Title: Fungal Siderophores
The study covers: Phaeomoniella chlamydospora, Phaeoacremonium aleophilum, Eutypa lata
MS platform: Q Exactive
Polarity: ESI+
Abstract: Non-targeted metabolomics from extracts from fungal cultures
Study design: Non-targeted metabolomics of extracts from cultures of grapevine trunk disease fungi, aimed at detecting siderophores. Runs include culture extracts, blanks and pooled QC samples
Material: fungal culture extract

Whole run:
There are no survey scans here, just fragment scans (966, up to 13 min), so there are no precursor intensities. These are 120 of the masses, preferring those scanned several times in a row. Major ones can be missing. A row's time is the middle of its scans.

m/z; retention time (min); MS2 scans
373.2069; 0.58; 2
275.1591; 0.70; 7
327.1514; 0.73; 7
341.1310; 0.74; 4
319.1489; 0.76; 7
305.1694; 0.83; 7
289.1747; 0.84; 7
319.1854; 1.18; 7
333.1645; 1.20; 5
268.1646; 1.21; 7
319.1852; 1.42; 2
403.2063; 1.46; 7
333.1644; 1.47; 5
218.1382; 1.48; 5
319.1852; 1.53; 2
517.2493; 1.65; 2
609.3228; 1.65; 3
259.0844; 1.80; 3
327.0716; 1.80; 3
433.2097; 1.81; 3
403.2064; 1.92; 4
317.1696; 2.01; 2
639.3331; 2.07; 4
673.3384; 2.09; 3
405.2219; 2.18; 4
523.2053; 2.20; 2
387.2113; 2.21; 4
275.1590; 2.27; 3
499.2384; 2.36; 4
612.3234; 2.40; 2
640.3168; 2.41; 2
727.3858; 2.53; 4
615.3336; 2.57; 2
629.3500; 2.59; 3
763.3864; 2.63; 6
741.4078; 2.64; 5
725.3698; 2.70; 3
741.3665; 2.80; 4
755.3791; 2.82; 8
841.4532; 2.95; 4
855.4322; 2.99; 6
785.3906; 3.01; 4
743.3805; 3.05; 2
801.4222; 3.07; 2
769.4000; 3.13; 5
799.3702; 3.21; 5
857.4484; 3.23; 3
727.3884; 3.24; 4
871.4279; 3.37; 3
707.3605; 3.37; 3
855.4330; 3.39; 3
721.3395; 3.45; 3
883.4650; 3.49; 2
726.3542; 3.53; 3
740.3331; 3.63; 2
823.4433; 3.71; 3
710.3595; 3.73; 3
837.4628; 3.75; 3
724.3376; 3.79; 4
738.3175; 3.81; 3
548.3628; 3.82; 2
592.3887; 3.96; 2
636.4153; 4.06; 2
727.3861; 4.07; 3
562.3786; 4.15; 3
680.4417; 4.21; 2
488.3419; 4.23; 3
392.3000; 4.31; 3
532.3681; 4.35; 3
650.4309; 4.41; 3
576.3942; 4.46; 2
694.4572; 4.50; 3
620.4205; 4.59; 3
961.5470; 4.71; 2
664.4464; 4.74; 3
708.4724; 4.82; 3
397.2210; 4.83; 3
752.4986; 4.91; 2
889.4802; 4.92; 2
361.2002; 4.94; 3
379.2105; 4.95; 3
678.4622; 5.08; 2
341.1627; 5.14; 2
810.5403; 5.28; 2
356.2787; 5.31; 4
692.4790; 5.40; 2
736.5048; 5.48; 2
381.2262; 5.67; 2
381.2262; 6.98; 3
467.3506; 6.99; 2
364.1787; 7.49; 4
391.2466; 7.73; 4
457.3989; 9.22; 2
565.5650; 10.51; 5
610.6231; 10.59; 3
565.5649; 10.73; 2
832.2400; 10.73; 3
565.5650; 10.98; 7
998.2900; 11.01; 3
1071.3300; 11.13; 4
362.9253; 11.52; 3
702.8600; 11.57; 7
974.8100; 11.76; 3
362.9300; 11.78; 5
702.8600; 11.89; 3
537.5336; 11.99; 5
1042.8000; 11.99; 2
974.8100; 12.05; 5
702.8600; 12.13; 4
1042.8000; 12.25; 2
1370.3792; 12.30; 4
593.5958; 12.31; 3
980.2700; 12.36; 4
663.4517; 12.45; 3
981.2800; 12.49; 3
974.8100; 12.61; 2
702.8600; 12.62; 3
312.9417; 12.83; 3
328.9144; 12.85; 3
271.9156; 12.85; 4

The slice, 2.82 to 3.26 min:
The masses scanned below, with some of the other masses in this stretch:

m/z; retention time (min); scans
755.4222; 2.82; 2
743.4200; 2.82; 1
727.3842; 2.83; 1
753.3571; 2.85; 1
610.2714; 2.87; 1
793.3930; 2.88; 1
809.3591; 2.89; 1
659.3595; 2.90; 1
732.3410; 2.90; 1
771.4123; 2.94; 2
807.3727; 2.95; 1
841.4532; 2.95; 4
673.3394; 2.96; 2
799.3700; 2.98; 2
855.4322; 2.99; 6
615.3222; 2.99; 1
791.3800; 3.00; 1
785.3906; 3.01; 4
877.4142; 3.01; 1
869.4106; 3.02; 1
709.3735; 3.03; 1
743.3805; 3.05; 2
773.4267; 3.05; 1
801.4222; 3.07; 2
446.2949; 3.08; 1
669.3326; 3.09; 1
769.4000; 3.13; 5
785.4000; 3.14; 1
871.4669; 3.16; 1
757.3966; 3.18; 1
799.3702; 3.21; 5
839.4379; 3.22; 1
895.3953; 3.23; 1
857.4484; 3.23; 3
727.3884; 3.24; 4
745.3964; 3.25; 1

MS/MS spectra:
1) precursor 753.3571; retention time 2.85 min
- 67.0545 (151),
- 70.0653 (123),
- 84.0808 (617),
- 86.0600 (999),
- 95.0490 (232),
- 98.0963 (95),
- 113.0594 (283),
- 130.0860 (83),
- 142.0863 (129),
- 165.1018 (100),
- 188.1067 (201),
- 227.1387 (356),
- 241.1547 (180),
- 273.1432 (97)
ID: Small ions: 113.0594 C6H9O2+, 95.0490 C6H7O+, 86.0600 C4H8NO+, 84.0808 C5H10N+, 67.0545 C5H7+. Commonly read as 84.0808 (lysine or pipecolate immonium), though other structures fit. Formula candidates: C40H53N2O12+ 0.19.

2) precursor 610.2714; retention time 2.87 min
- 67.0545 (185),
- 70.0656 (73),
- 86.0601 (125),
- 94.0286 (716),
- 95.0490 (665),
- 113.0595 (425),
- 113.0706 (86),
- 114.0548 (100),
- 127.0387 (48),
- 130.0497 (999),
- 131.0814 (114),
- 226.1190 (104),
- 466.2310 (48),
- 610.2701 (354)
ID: Small ions: 130.0497 C5H8NO3+, 113.0595 C6H9O2+, 95.0490 C6H7O+, 94.0286 C5H4NO+, 67.0545 C5H7+.

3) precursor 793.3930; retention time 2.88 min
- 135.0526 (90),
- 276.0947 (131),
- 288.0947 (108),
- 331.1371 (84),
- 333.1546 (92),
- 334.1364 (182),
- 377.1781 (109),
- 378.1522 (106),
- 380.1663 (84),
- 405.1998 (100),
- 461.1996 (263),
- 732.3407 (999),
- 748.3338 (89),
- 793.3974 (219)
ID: Likely formula C35H58N6O13 ([M+Na]+, ion C35H58N6NaO13+). Another ion of the same compound would help confirm this. (p = 0.83)

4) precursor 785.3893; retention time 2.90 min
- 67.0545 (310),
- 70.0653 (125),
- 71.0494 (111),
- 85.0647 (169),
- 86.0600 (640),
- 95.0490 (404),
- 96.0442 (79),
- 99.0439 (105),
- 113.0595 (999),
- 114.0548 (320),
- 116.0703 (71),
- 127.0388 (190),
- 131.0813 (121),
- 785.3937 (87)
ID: The ion is C35H57N6O14+. (p = 0.99) Likely class: Carboxylic acids and derivatives.

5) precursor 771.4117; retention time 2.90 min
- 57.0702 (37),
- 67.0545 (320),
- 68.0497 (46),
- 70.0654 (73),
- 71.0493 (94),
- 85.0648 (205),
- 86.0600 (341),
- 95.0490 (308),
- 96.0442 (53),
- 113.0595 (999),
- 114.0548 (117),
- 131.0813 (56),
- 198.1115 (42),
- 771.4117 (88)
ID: Appears at about the same time as scan 3, and together they fit one molecule, C35H58N6O13, as [M+Na]+ there and [M+H]+ here. The ion is then C35H59N6O13+.

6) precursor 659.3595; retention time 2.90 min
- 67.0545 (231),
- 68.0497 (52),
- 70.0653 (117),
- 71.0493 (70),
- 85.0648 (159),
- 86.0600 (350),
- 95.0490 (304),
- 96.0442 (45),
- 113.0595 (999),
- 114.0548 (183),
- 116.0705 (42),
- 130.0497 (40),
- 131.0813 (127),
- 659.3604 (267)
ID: Small ions: 114.0548 C5H8NO2+, 113.0595 C6H9O2+, 95.0490 C6H7O+, 86.0600 C4H8NO+, 67.0545 C5H7+. Formula candidates: C29H51N6O11+ 0.36.

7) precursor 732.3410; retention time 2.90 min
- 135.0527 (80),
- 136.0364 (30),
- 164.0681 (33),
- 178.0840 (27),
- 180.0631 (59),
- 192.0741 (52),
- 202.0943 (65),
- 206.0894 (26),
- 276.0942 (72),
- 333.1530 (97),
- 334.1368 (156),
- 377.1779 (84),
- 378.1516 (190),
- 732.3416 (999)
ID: The ion is C33H51N5NaO12+. Another ion of the same compound would help confirm this. (p = 0.96)

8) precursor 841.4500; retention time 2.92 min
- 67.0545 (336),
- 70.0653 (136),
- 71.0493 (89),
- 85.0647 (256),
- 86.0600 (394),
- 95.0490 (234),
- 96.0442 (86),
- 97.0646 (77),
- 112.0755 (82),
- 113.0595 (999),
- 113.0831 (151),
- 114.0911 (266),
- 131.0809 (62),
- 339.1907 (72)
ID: Small ions: 114.0911 C6H12NO+, 113.0595 C6H9O2+, 86.0600 C4H8NO+, 85.0647 C5H9O+, 67.0545 C5H7+.

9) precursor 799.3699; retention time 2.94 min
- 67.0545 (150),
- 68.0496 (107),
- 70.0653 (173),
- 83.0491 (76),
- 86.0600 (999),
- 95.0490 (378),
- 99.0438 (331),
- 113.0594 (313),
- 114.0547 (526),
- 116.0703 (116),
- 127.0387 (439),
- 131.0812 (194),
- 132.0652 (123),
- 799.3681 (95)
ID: Small ions: 127.0387 C6H7O3+, 114.0547 C5H8NO2+, 99.0438 C5H7O2+, 95.0490 C6H7O+, 86.0600 C4H8NO+.

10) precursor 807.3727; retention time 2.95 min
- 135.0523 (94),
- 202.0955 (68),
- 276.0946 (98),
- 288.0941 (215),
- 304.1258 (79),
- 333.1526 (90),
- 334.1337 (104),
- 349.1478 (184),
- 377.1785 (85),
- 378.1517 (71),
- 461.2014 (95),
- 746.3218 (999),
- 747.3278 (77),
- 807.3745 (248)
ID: Likely formula C35H56N6O14 ([M+Na]+, ion C35H56N6NaO14+). (p = 0.91) Likely class: Carboxylic acids and derivatives. Another ion of the same compound would help confirm this.

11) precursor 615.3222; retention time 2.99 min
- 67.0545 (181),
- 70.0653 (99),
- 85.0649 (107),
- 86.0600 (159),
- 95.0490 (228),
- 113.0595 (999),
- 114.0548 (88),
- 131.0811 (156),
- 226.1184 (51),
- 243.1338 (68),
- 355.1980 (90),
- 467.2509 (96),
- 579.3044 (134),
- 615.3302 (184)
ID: Small ions: 131.0811 C5H11N2O2+, 113.0595 C6H9O2+, 95.0490 C6H7O+, 86.0600 C4H8NO+, 67.0545 C5H7+.

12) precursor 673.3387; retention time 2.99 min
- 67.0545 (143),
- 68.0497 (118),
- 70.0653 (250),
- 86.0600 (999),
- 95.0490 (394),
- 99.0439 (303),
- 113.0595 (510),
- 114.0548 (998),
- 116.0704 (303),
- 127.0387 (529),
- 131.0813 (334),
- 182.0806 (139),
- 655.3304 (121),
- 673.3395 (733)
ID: Likely formula C29H48N6O12 ([M+H]+, ion C29H49N6O12+). (p = 0.98)

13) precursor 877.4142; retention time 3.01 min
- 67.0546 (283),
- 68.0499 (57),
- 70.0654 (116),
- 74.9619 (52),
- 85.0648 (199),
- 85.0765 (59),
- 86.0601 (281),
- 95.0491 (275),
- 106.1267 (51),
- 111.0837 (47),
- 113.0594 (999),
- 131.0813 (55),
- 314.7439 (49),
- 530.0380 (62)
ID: Small ions: 113.0594 C6H9O2+, 95.0491 C6H7O+, 86.0601 C4H8NO+, 85.0648 C5H9O+, 67.0546 C5H7+.

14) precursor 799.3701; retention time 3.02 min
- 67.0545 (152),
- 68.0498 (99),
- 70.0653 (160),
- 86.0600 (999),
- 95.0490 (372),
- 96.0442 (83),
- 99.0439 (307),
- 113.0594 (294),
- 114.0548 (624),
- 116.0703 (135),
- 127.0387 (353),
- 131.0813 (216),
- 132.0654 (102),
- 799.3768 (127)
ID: Small ions: 127.0387 C6H7O3+, 114.0548 C5H8NO2+, 99.0439 C5H7O2+, 95.0490 C6H7O+, 86.0600 C4H8NO+.

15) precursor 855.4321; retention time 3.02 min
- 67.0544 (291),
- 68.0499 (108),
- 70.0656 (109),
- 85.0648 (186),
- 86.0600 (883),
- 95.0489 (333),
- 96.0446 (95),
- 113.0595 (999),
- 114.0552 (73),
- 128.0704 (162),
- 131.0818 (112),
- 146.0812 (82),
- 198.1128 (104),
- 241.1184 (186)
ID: Ion formula probably C39H63N6O15+. (p = 0.51)

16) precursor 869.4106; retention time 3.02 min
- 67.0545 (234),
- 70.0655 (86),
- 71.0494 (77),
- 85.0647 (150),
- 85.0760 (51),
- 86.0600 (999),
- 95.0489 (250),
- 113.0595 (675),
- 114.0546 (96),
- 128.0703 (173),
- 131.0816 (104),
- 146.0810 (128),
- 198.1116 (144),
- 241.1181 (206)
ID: Small ions: 128.0703 C6H10NO2+, 113.0595 C6H9O2+, 95.0489 C6H7O+, 86.0600 C4H8NO+, 67.0545 C5H7+.

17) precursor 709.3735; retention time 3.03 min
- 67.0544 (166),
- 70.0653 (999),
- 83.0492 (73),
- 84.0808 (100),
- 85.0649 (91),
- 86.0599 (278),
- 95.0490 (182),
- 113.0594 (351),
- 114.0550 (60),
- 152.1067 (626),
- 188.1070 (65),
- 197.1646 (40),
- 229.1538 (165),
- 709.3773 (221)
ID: Fragment formulas: 152.1067 C9H14NO+, 113.0594 C6H9O2+, 70.0653 C4H8N+. Ion formula probably C33H53N6O11+. (p = 0.75).
Structure candidates for C33H54N6O12 [M+H-H2O]+, most likely first:
- CC1=CC(=O)N(O)CCCC(N)C(=O)OCCC(C)=CC(=O)N(O)CCCC(N)C(=O)OCCC(C)=CC(=O)N(O)CCCC(N)C(=O)OCC1: 0.20
- desferricoprogen B, CC(=CC(=O)N(O)CCCC(N)C(=O)OCCC(C)=CC(=O)N(O)CCCC1N=C(O)C(CCCN(O)C(=O)C=C(C)CCO)N=C1O)CCO: 0.19
- something else: 0.61

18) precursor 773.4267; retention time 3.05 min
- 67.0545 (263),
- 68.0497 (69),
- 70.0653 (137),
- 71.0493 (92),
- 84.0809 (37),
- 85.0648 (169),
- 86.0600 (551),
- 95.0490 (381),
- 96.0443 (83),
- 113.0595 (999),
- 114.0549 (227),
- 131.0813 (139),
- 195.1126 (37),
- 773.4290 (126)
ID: Assigned product ions: 114.0549 C5H8NO2+, 113.0595 C6H9O2+, 95.0490 C6H7O+, 86.0600 C4H8NO+, 85.0648 C5H9O+, 67.0545 C5H7+. Ion formula probably C35H61N6O13+. (p = 0.75)

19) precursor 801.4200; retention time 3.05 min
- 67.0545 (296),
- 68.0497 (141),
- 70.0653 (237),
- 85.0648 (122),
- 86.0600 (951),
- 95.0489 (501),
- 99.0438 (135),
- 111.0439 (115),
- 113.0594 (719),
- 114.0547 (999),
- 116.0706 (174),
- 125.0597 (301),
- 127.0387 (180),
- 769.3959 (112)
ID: Losses from the precursor: CH4O to 769.3959. Small ions: 125.0597 C7H9O2+, 114.0547 C5H8NO2+, 113.0594 C6H9O2+, 95.0489 C6H7O+, 86.0600 C4H8NO+.

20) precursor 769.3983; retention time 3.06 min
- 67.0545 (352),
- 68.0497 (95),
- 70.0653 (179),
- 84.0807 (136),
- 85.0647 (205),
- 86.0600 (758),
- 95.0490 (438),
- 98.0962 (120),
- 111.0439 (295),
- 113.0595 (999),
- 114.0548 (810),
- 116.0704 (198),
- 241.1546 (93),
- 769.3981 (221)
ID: Ion formula probably C35H57N6O13+. A better scan would help confirm this. (p = 0.68).
Structure candidates for C35H56N6O13 [M+H]+, most likely first:
- desferricoprogen, CC(=O)NC(CCCN(O)C(=O)C=C(C)CCO)C(=O)OCCC(C)=CC(=O)N(O)CCCC1NC(=O)C(CCCN(O)C(=O)C=C(C)CCO)NC1=O: 0.34
- CC(=O)NC(CCN(O)C(=O)C=C(C)CCO)CC(=O)OCCC(C)=CC(=O)N(O)CCCC1NC(=O)C(CCCN(O)C(=O)C=C(C)CCO)NC1=O: 0.04
- something else: 0.62

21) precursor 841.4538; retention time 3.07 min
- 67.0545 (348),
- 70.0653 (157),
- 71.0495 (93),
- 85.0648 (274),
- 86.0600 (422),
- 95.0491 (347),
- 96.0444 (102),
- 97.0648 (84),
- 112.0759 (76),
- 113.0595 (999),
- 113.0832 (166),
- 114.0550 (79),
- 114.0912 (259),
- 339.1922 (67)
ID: Small ions: 113.0595 C6H9O2+, 95.0491 C6H7O+, 86.0600 C4H8NO+, 85.0648 C5H9O+, 67.0545 C5H7+.

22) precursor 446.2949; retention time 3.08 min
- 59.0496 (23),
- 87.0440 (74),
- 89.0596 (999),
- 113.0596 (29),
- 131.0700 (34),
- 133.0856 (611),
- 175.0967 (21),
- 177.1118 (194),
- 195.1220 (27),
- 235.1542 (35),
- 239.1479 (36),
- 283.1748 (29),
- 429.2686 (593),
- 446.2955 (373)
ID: Likely formula C19H40O10 ([M+NH4]+, ion C19H44NO10+). (p = 0.98).
Structure candidates for C19H40O10 [M+NH4]+, most likely first:
- CC(O)COCCOCCOCCOCCOCCOCCOCCOCCO: 0.27
- CC(CO)OCCOCCOCCOCCOCCOCCOCCOCCO (in silico): 0.09
- nonaethylene glycol monomethyl ether, COCCOCCOCCOCCOCCOCCOCCOCCOCCO: 0.07
- OCCCOCCOCCOCCOCCOCCOCCOCCOCCO (in silico): 0.04
- something else: 0.53

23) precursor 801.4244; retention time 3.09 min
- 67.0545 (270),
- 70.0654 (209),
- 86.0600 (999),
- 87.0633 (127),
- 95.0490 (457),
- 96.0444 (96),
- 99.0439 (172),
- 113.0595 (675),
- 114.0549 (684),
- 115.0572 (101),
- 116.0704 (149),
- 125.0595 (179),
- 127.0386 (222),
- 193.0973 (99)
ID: Small ions: 114.0549 C5H8NO2+, 113.0595 C6H9O2+, 95.0490 C6H7O+, 86.0600 C4H8NO+, 67.0545 C5H7+.

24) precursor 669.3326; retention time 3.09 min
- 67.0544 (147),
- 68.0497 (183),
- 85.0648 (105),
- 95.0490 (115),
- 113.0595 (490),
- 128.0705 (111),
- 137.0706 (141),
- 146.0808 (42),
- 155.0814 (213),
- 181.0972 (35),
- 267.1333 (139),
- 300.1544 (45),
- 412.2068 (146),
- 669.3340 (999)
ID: Small ions: 155.0814 C7H11N2O2+, 137.0706 C7H9N2O+, 113.0595 C6H9O2+, 68.0497 C4H6N+, 67.0544 C5H7+.

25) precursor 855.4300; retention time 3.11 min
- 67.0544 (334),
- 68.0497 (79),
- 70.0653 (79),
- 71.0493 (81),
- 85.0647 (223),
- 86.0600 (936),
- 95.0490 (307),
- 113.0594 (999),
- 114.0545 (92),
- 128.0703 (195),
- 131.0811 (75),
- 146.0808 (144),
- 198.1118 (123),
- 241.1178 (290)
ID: Fragments: 113.0594 C6H9O2+, 86.0600 C4H8NO+. Ion formula probably C39H63N6O15+. (p = 0.51)

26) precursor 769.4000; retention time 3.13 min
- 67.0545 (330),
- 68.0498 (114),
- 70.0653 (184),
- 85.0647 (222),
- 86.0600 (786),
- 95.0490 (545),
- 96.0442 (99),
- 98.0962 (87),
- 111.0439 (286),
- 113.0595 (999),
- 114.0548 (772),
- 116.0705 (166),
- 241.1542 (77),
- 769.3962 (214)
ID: Small ions: 114.0548 C5H8NO2+, 113.0595 C6H9O2+, 95.0490 C6H7O+, 86.0600 C4H8NO+, 67.0545 C5H7+.

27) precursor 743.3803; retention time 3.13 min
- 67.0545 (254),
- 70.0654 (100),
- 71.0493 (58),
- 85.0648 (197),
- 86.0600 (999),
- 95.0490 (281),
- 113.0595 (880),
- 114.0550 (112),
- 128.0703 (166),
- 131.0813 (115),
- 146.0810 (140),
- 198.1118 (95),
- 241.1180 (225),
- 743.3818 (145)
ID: Fragment formulas: 113.0595 C6H9O2+, 95.0490 C6H7O+, 86.0600 C4H8NO+. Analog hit: desferricoprogen B | CC(=CC(=O)N(O)CCCC(N)C(=O)OCCC(C)=CC(=O)N(O)CCCC1NC(=O)C(CCCN(O)C(=O)C=C(C)CCO)NC1=O)CCO | [M+H]+ | delta +15.9949 | +O. That gives C33H54N6O13 ([M+H]+). Reads as an extra oxygen (hydroxylated or oxidized form). The scaffold is a hypothesis.

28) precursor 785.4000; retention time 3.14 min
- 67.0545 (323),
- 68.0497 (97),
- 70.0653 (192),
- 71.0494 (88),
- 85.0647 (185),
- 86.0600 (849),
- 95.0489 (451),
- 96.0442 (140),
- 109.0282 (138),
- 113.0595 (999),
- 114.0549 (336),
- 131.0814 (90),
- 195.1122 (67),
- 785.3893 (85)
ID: Small ions: 114.0549 C5H8NO2+, 113.0595 C6H9O2+, 95.0489 C6H7O+, 86.0600 C4H8NO+, 67.0545 C5H7+.

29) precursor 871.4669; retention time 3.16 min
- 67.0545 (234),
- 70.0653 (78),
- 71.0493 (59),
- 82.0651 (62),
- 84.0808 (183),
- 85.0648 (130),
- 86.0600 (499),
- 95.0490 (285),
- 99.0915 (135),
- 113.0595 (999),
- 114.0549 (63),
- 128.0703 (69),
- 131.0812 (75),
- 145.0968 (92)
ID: Small ions: 113.0595 C6H9O2+, 95.0490 C6H7O+, 86.0600 C4H8NO+, 84.0808 C5H10N+, 67.0545 C5H7+. Commonly read as 84.0808 (lysine or pipecolate immonium), though other structures fit.

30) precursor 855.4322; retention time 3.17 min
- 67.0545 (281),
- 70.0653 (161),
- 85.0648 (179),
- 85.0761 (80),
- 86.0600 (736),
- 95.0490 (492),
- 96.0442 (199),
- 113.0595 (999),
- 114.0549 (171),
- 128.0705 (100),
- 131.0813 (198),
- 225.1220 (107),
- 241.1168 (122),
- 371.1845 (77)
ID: Ion formula probably C39H63N6O15+. (p = 0.51)

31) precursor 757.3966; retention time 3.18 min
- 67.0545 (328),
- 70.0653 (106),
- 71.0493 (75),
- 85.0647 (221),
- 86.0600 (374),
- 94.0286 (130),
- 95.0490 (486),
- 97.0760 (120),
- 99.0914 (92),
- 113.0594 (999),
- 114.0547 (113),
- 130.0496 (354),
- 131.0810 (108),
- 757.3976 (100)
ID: The ion is C34H57N6O13+. (p = 0.99) Likely class: Carboxylic acids and derivatives.

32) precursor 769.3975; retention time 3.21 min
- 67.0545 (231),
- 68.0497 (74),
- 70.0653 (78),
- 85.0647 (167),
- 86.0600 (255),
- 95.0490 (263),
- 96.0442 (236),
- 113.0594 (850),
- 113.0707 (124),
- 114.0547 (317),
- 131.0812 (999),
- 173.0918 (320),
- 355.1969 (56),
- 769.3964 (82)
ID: [M+H]+ of C35H56N6O13; a weak lead is desferricoprogen, CC(=O)NC(CCCN(O)C(=O)C=C(C)CCO)C(=O)OCCC(C)=CC(=O)N(O)CCCC1NC(=O)C(CCCN(O)C(=O)C=C(C)CCO)NC1=O or something close to it. (p = 0.54) Likely class: Carboxylic acids and derivatives.

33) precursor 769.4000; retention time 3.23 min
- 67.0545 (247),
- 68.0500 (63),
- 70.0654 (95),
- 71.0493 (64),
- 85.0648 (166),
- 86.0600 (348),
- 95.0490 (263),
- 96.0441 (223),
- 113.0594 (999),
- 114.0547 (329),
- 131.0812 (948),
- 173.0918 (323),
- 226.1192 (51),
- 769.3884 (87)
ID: [M+H]+ of C35H56N6O13; a weak lead is desferricoprogen, CC(=O)NC(CCCN(O)C(=O)C=C(C)CCO)C(=O)OCCC(C)=CC(=O)N(O)CCCC1NC(=O)C(CCCN(O)C(=O)C=C(C)CCO)NC1=O or something close to it. (p = 0.54) Likely class: Carboxylic acids and derivatives.

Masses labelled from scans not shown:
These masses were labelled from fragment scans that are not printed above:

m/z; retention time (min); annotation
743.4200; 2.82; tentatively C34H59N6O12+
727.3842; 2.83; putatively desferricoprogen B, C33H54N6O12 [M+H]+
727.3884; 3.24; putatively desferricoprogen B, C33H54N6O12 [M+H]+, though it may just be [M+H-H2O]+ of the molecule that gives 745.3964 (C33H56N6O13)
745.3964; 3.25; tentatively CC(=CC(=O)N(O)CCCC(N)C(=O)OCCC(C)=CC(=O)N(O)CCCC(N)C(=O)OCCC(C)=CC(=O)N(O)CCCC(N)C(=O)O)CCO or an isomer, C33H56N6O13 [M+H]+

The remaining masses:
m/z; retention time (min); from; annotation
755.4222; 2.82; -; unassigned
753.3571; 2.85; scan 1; unassigned
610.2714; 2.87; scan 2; unassigned
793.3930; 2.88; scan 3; probably C35H58N6O13 [M+Na]+
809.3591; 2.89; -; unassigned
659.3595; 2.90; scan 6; unassigned
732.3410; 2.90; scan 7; probably C33H51N5NaO12+
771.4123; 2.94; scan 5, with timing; probably [M+H]+ of the molecule that gives 793.3930 (C35H58N6O13)
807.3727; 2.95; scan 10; probably C35H56N6O14 [M+Na]+
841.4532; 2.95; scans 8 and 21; unassigned
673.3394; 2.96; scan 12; probably C29H48N6O12 [M+H]+
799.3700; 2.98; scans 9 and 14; unassigned
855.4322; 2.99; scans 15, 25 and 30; tentatively C39H63N6O15+
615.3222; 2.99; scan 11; unassigned
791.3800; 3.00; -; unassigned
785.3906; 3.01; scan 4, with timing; probably [M+H]+ of the molecule that gives 807.3727 (C35H56N6O14)
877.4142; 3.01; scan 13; unassigned
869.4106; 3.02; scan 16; unassigned
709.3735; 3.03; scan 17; tentatively C33H53N6O11+
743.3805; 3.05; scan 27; probably C33H54N6O13 [M+H]+
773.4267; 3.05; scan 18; tentatively C35H61N6O13+
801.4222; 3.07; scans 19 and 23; unassigned
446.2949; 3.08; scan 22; probably C19H40O10 [M+NH4]+
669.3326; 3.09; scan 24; unassigned
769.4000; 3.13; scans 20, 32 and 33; tentatively desferricoprogen or an isomer, C35H56N6O13 [M+H]+
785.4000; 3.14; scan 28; unassigned
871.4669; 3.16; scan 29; unassigned
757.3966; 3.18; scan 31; C34H57N6O13+
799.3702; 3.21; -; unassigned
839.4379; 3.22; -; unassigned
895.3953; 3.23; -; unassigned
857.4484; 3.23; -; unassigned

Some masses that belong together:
- At 2.88 min, 2 masses probably come from one molecule, C35H58N6O13: 793.3930 [M+Na]+ and 771.4123 [M+H]+.
- At 2.95 min, 2 masses probably come from one molecule, C35H56N6O14: 807.3727 [M+Na]+ and 785.3906 [M+H]+.